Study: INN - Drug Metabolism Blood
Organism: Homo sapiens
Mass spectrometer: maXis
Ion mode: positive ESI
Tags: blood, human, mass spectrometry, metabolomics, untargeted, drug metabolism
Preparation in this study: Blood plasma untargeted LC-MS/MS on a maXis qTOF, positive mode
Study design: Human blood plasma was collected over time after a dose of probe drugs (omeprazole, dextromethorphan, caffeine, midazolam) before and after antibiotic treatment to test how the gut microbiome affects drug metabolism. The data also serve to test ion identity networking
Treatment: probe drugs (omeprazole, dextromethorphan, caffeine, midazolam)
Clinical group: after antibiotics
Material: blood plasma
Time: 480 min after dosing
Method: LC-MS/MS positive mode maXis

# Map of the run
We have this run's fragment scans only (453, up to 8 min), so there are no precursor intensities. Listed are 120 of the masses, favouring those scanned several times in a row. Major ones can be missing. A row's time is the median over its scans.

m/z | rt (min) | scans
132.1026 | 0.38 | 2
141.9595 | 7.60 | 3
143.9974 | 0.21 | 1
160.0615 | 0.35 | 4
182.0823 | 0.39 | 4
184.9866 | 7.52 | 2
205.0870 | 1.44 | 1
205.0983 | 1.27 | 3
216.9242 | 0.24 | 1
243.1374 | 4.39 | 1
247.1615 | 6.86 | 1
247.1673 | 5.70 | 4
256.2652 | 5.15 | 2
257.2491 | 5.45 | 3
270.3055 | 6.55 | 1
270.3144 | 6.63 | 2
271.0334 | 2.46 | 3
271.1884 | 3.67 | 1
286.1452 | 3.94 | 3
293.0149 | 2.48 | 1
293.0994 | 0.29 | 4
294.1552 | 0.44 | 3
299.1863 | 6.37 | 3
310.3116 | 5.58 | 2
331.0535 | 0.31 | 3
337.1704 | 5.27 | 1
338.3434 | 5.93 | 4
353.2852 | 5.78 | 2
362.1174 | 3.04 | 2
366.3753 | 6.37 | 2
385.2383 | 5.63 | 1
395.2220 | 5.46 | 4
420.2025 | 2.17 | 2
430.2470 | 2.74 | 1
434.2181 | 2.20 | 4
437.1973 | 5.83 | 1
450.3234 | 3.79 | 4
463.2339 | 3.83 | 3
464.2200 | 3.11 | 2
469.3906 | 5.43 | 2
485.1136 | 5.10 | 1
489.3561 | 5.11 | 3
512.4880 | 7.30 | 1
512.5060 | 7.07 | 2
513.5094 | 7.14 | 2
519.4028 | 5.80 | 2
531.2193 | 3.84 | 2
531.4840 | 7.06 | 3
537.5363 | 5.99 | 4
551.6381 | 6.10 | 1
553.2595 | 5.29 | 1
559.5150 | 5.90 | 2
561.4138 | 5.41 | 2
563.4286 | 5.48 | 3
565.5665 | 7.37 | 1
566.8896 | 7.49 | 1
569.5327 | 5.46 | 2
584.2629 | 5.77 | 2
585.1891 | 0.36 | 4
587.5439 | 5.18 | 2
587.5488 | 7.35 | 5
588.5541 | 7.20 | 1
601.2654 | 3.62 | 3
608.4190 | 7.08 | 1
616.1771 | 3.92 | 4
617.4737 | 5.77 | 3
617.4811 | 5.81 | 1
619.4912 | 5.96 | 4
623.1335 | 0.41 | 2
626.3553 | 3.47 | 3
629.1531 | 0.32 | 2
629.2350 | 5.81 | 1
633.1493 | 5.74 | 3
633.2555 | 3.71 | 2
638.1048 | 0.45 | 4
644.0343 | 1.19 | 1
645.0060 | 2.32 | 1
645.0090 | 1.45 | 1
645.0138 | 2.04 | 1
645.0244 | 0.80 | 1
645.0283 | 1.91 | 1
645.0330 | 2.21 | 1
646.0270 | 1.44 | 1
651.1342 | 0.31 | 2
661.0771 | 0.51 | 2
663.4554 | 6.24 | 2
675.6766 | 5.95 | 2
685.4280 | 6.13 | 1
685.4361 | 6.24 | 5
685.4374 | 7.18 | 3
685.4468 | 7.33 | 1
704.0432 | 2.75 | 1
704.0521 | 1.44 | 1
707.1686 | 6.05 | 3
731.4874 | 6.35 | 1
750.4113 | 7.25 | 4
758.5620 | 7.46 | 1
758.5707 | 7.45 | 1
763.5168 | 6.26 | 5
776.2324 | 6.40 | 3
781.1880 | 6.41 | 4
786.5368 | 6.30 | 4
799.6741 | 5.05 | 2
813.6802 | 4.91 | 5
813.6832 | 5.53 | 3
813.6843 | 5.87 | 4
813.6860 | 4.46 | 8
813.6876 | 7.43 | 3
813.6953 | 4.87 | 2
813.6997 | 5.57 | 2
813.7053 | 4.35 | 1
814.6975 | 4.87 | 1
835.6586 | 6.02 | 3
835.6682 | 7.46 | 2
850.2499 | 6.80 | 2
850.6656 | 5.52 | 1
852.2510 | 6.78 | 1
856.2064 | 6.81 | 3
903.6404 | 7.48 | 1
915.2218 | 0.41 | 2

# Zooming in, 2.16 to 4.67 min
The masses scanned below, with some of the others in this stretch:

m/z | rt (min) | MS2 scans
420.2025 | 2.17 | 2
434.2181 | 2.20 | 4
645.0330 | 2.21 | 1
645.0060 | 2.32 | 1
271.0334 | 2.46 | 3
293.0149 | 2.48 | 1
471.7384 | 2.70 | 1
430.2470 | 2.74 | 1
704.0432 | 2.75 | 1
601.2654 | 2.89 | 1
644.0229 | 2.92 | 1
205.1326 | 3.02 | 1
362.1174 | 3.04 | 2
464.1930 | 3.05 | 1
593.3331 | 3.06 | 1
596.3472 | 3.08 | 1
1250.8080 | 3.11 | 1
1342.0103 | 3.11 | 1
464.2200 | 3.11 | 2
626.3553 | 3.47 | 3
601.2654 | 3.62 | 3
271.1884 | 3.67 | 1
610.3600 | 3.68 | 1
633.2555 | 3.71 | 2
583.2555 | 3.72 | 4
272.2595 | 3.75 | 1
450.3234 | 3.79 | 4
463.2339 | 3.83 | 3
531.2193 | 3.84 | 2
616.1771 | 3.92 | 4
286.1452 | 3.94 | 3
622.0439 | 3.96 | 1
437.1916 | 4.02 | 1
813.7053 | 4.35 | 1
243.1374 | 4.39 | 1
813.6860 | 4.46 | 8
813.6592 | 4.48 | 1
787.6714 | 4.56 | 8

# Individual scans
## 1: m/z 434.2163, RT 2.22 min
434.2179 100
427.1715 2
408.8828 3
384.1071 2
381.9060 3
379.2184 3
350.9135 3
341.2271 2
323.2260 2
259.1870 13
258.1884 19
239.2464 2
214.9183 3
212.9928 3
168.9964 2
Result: Tentative composition C23H32NO7+. A better scan would help confirm this.

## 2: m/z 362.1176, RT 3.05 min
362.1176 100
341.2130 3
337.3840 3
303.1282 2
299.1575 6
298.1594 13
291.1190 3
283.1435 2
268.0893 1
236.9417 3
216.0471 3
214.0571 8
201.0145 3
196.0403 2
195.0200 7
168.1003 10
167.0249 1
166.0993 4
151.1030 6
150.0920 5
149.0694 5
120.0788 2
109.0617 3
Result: Likely Omeprazole sulfone, COc1ccc2nc(S(=O)(=O)Cc3ncc(C)c(OC)c3C)[nH]c2c1 (C17H19N3O4S, [M+H]+). Likely class: Benzimidazoles.
Annotated peaks: 362.1176 = C17H20N3O4S+ (precursor); 291.1190 = C15H19N2O2S+ (C2HNO2 lost); 283.1435 = C17H19N2O2+ (HNO2S lost); 268.0893 = C15H14N3S+ (C2H6O4 lost); 216.0471 = C12H10NOS+; 168.1003 = C9H14NO2+; 150.0920 = C9H12NO+; 149.0694 = C8H9N2O+; 109.0617 = C2H9N2O3+
Structure candidates for C17H19N3O4S [M+H]+, most likely first: 0.89 Omeprazole sulfone, COc1ccc2nc(S(=O)(=O)Cc3ncc(C)c(OC)c3C)[nH]c2c1; 0.11 other

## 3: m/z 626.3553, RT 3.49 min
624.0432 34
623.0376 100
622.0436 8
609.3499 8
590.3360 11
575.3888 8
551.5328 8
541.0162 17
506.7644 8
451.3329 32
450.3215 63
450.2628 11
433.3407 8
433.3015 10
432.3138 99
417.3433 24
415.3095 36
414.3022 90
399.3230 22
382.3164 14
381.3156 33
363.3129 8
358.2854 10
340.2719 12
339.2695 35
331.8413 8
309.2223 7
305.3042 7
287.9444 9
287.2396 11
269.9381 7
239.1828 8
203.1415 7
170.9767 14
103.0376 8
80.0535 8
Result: C32H52NO11+; most likely C32H51NO11 as [M+H]+. No structure assigned.
Annotated peaks: 590.3360 = C32H48NO9+ (2 H2O lost); 450.3215 = C26H44NO5+; 432.3138 = C26H42NO4+; 414.3022 = C26H40NO3+; 399.3230 = C27H43O2+; 381.3156 = C27H41O+; 363.3129 = C20H43O5+; 339.2695 = C24H35O+; 309.2223 = C22H29O+; 287.2396 = C20H31O+; 203.1415 = C14H19O+; 103.0376 = C4H7O3+

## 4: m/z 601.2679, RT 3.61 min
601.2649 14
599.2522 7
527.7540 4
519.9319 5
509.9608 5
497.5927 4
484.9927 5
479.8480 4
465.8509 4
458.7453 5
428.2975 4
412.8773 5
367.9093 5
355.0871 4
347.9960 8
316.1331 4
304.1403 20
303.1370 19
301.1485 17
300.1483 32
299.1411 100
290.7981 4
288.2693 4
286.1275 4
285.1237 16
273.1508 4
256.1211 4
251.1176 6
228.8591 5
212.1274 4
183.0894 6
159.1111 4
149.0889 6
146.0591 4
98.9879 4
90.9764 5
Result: Tentative composition C33H37N4O7+. A better scan would help confirm this.
Annotated peaks: 601.2649 = C33H37N4O7+ (precursor); 316.1331 = C21H18NO2+; 304.1403 = C13H22NO7+; 300.1483 = C20H18N3+; 285.1237 = C16H17N2O3+; 251.1176 = C16H15N2O+; 159.1111 = C7H15N2O2+; 146.0591 = C9H8NO+

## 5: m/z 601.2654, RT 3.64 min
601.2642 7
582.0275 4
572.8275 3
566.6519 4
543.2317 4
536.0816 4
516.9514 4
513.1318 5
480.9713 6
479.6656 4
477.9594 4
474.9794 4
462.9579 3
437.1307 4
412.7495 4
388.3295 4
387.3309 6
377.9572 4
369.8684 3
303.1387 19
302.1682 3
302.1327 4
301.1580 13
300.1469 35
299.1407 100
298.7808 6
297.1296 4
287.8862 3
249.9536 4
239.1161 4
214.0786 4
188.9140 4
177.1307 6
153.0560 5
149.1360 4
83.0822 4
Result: Tentative composition C33H37N4O7+. Likely class: Tetrapyrroles and derivatives.
Annotated peaks: 601.2642 = C33H37N4O7+ (precursor); 437.1307 = C23H21N2O7+; 303.1387 = C21H19O2+; 302.1327 = C12H20N3O6+; 297.1296 = C22H17O+; 153.0560 = C8H9O3+

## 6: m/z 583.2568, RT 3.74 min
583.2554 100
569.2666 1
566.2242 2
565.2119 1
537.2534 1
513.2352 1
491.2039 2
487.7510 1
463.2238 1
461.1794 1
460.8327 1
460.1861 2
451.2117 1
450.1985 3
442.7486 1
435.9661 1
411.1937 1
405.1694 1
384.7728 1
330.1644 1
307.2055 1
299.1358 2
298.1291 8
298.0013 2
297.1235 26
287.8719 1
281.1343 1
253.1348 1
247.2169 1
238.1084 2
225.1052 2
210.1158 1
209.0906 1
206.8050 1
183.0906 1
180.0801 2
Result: Tentative composition C33H35N4O6+.
Annotated peaks: 583.2554 = C33H35N4O6+ (precursor); 566.2242 = C33H32N3O6+ (NH3 lost); 537.2534 = C32H33N4O4+ (CH2O2 lost); 513.2352 = C31H33N2O5+ (C2H2N2O lost); 491.2039 = C30H27N4O3+ (C3H8O3 lost); 330.1644 = C14H24N3O6+; 297.1235 = C17H17N2O3+; 253.1348 = C16H17N2O+; 238.1084 = C12H16NO4+; 209.0906 = C10H13N2O3+; 180.0801 = C13H10N+

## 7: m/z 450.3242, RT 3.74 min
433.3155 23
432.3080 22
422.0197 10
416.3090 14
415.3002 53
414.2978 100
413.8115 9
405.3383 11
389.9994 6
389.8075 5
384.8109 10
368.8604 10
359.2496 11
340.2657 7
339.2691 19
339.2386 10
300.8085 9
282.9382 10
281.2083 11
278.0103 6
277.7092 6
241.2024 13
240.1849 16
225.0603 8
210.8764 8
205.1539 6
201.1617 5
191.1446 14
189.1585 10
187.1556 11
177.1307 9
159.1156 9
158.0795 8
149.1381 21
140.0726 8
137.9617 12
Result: C26H44NO5+; most likely C26H43NO5 as [M+H]+. No structure assigned. Likely class: Steroids and steroid derivatives.
Annotated peaks: 432.3080 = C26H42NO4+ (H2O lost); 414.2978 = C26H40NO3+ (2 H2O lost); 340.2657 = C23H34NO+; 339.2691 = C24H35O+; 281.2083 = C17H29O3+; 201.1617 = C15H21+; 191.1446 = C13H19O+; 159.1156 = C12H15+; 158.0795 = C7H12NO3+

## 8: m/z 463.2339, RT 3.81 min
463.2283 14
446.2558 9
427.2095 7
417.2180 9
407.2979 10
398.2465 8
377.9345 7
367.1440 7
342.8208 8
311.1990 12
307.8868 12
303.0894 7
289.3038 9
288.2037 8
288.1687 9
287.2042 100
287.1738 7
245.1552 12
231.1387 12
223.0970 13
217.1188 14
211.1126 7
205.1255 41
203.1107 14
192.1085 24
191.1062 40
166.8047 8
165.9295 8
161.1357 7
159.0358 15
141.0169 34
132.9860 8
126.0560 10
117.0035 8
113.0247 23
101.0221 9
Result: Tentative composition C25H35O8+. A better scan would help confirm this.

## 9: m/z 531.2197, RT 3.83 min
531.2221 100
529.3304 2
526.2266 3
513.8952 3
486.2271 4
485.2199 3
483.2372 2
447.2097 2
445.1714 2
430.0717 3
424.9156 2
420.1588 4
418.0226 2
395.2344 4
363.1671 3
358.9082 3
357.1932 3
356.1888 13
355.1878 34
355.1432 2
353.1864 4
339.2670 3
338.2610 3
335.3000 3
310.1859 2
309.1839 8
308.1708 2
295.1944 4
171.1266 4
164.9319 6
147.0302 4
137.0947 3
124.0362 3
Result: Tentative composition C26H36NaO10+.
Annotated peaks: 531.2221 = C26H36NaO10+ (precursor); 485.2199 = C25H34NaO8+ (CH2O2 lost); 363.1671 = C16H27O9+; 355.1878 = C20H28NaO4+; 147.0302 = C5H7O5+

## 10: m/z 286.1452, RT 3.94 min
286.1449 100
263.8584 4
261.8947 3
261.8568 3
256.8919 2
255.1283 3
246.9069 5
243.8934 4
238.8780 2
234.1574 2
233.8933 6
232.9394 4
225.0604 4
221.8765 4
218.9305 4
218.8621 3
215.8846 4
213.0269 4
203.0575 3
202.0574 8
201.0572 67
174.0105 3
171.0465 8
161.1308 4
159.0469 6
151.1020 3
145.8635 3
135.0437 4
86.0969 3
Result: Composition C17H20NO3+; not identified further.

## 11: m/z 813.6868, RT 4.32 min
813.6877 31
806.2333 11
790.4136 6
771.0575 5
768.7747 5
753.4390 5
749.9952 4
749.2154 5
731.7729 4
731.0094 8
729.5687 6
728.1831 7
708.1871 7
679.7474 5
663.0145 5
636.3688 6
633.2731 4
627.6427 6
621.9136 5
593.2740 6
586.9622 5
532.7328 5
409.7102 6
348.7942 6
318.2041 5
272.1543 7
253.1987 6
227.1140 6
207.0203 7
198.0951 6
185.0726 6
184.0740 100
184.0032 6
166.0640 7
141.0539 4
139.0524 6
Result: [M+H]+ of SM 42:2;O2, C47H93N2O6P (rule-based lipid annotation).
Annotated peaks: 813.6877 = C47H94N2O6P+ (precursor); 318.2041 = C19H28NO3+; 227.1140 = C7H20N2O4P+

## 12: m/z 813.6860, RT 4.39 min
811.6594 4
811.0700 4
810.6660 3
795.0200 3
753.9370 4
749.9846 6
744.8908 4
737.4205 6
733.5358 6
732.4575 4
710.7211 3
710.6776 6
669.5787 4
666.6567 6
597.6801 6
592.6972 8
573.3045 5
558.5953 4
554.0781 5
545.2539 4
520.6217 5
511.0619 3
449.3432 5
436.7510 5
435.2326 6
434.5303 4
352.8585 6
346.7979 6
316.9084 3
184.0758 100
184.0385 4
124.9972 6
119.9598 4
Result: SM 42:2;O2, C47H93N2O6P, [M+H]+; sphingomyelin by its class-specific fragments. Sum composition; the individual chains are not resolved.
Annotated peaks: 666.6567 = C46H84NO+; 449.3432 = C24H50O5P+; 184.0758 = C12H10NO+; 124.9972 = C4HN2O3+

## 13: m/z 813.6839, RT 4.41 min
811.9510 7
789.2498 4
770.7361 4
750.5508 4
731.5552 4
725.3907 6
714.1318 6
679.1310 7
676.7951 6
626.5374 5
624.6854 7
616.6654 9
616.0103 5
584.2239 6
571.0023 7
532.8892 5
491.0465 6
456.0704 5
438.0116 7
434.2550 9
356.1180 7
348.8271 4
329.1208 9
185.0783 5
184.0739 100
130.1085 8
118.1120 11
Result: SM 42:2;O2, C47H93N2O6P, [M+H]+; sphingomyelin by its class-specific fragments.

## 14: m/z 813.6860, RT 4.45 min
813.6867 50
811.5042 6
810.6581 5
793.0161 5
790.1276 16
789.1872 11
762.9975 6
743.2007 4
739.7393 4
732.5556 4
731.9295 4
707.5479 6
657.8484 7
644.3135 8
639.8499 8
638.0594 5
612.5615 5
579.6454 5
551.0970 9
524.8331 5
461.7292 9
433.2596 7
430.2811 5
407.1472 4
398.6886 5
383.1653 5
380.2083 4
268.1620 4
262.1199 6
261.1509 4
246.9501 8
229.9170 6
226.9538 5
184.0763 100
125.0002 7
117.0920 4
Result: Probably SM 42:2;O2, C47H93N2O6P, as [M+H]+.
Annotated peaks: 813.6867 = C47H94N2O6P+ (precursor); 579.6454 = C40H83O+; 184.0763 = C12H10NO+; 125.0002 = C2H6O4P+; 117.0920 = C6H13O2+

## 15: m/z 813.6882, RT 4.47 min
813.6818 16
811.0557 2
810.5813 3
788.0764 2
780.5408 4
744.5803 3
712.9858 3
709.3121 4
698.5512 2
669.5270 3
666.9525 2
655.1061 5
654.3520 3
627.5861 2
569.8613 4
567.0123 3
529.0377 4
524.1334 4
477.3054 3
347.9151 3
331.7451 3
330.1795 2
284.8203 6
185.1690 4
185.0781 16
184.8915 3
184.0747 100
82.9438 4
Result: Lipid: SM 42:2;O2 (C47H93N2O6P, [M+H]+). Sum composition; the individual chains are not resolved.

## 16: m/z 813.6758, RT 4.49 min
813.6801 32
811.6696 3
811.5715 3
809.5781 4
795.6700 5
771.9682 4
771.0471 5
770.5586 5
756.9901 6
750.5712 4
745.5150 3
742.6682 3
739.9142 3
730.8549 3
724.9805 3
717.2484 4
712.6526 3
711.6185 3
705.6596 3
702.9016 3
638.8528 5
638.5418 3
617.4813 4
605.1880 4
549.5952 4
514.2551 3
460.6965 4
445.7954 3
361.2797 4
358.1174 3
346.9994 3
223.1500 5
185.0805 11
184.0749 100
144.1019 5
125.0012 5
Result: Probably SM 42:2;O2, C47H93N2O6P, as [M+H]+. A better scan would help confirm this.
Annotated peaks: 813.6801 = C47H94N2O6P+ (precursor); 795.6700 = C47H92N2O5P+ (H2O lost); 223.1500 = C17H19+; 144.1019 = C7H14NO2+; 125.0012 = C2H6O4P+

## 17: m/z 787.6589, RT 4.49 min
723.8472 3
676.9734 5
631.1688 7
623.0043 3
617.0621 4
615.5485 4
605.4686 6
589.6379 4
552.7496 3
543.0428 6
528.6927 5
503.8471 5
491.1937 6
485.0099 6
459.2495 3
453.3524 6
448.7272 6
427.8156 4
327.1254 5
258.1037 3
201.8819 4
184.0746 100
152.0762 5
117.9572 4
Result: Tentative composition C45H90N2O6P+. The selected precursor is its M+2 isotope peak.

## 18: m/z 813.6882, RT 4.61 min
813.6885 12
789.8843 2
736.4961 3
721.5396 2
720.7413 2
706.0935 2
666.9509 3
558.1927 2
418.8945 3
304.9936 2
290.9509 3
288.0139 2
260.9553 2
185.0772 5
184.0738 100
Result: Lipid: SM 42:2;O2 (C47H93N2O6P, [M+H]+).

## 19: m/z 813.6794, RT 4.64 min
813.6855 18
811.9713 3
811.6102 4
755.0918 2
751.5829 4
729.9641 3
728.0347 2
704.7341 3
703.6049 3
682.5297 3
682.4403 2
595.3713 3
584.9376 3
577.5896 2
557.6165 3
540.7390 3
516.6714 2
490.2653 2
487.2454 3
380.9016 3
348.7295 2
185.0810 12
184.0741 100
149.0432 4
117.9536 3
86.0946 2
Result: Tentative composition C47H94N2O6P+.

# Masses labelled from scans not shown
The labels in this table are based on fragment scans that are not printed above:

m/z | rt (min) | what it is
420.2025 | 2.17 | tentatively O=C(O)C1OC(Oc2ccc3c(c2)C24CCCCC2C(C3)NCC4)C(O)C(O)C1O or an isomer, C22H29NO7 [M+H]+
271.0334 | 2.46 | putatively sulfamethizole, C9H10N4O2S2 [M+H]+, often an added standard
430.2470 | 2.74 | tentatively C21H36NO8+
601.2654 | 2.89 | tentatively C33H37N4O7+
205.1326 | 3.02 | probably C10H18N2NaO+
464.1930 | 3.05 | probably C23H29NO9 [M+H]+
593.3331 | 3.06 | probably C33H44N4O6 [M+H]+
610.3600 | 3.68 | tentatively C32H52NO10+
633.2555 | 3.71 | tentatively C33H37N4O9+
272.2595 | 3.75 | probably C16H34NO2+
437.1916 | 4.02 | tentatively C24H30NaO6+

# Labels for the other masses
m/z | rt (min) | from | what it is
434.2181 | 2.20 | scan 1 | tentatively C23H32NO7+
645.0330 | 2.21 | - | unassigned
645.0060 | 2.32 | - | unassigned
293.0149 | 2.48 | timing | probably [M+Na]+ of the molecule that gives 271.0334 (putatively sulfamethizole), often an added standard
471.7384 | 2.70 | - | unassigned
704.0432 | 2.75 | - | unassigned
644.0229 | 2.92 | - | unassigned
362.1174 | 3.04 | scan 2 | likely Omeprazole sulfone, C17H19N3O4S [M+H]+
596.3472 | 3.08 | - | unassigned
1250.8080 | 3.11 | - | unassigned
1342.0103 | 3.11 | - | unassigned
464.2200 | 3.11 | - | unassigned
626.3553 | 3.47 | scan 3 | probably C32H51NO11 [M+H]+
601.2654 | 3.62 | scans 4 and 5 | tentatively C33H37N4O7+
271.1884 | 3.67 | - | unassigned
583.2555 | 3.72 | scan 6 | tentatively C33H35N4O6+
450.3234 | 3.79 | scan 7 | probably C26H43NO5 [M+H]+
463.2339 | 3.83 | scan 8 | tentatively C25H35O8+
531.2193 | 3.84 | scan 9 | tentatively C26H36NaO10+
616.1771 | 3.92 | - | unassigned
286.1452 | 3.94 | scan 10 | probably C17H20NO3+
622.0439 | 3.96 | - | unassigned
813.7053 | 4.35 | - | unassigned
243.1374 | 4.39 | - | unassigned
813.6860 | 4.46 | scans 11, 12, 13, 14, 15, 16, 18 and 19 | SM 42:2;O2, C47H93N2O6P [M+H]+
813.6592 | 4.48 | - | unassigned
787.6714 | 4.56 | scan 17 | perhaps an isotope peak of C45H90N2O6P+

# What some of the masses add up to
- At 2.46 min, 2 masses probably come from one molecule, putatively sulfamethizole (C9H10N4O2S2), often an added standard: 271.0334 [M+H]+ and 293.0149 [M+Na]+.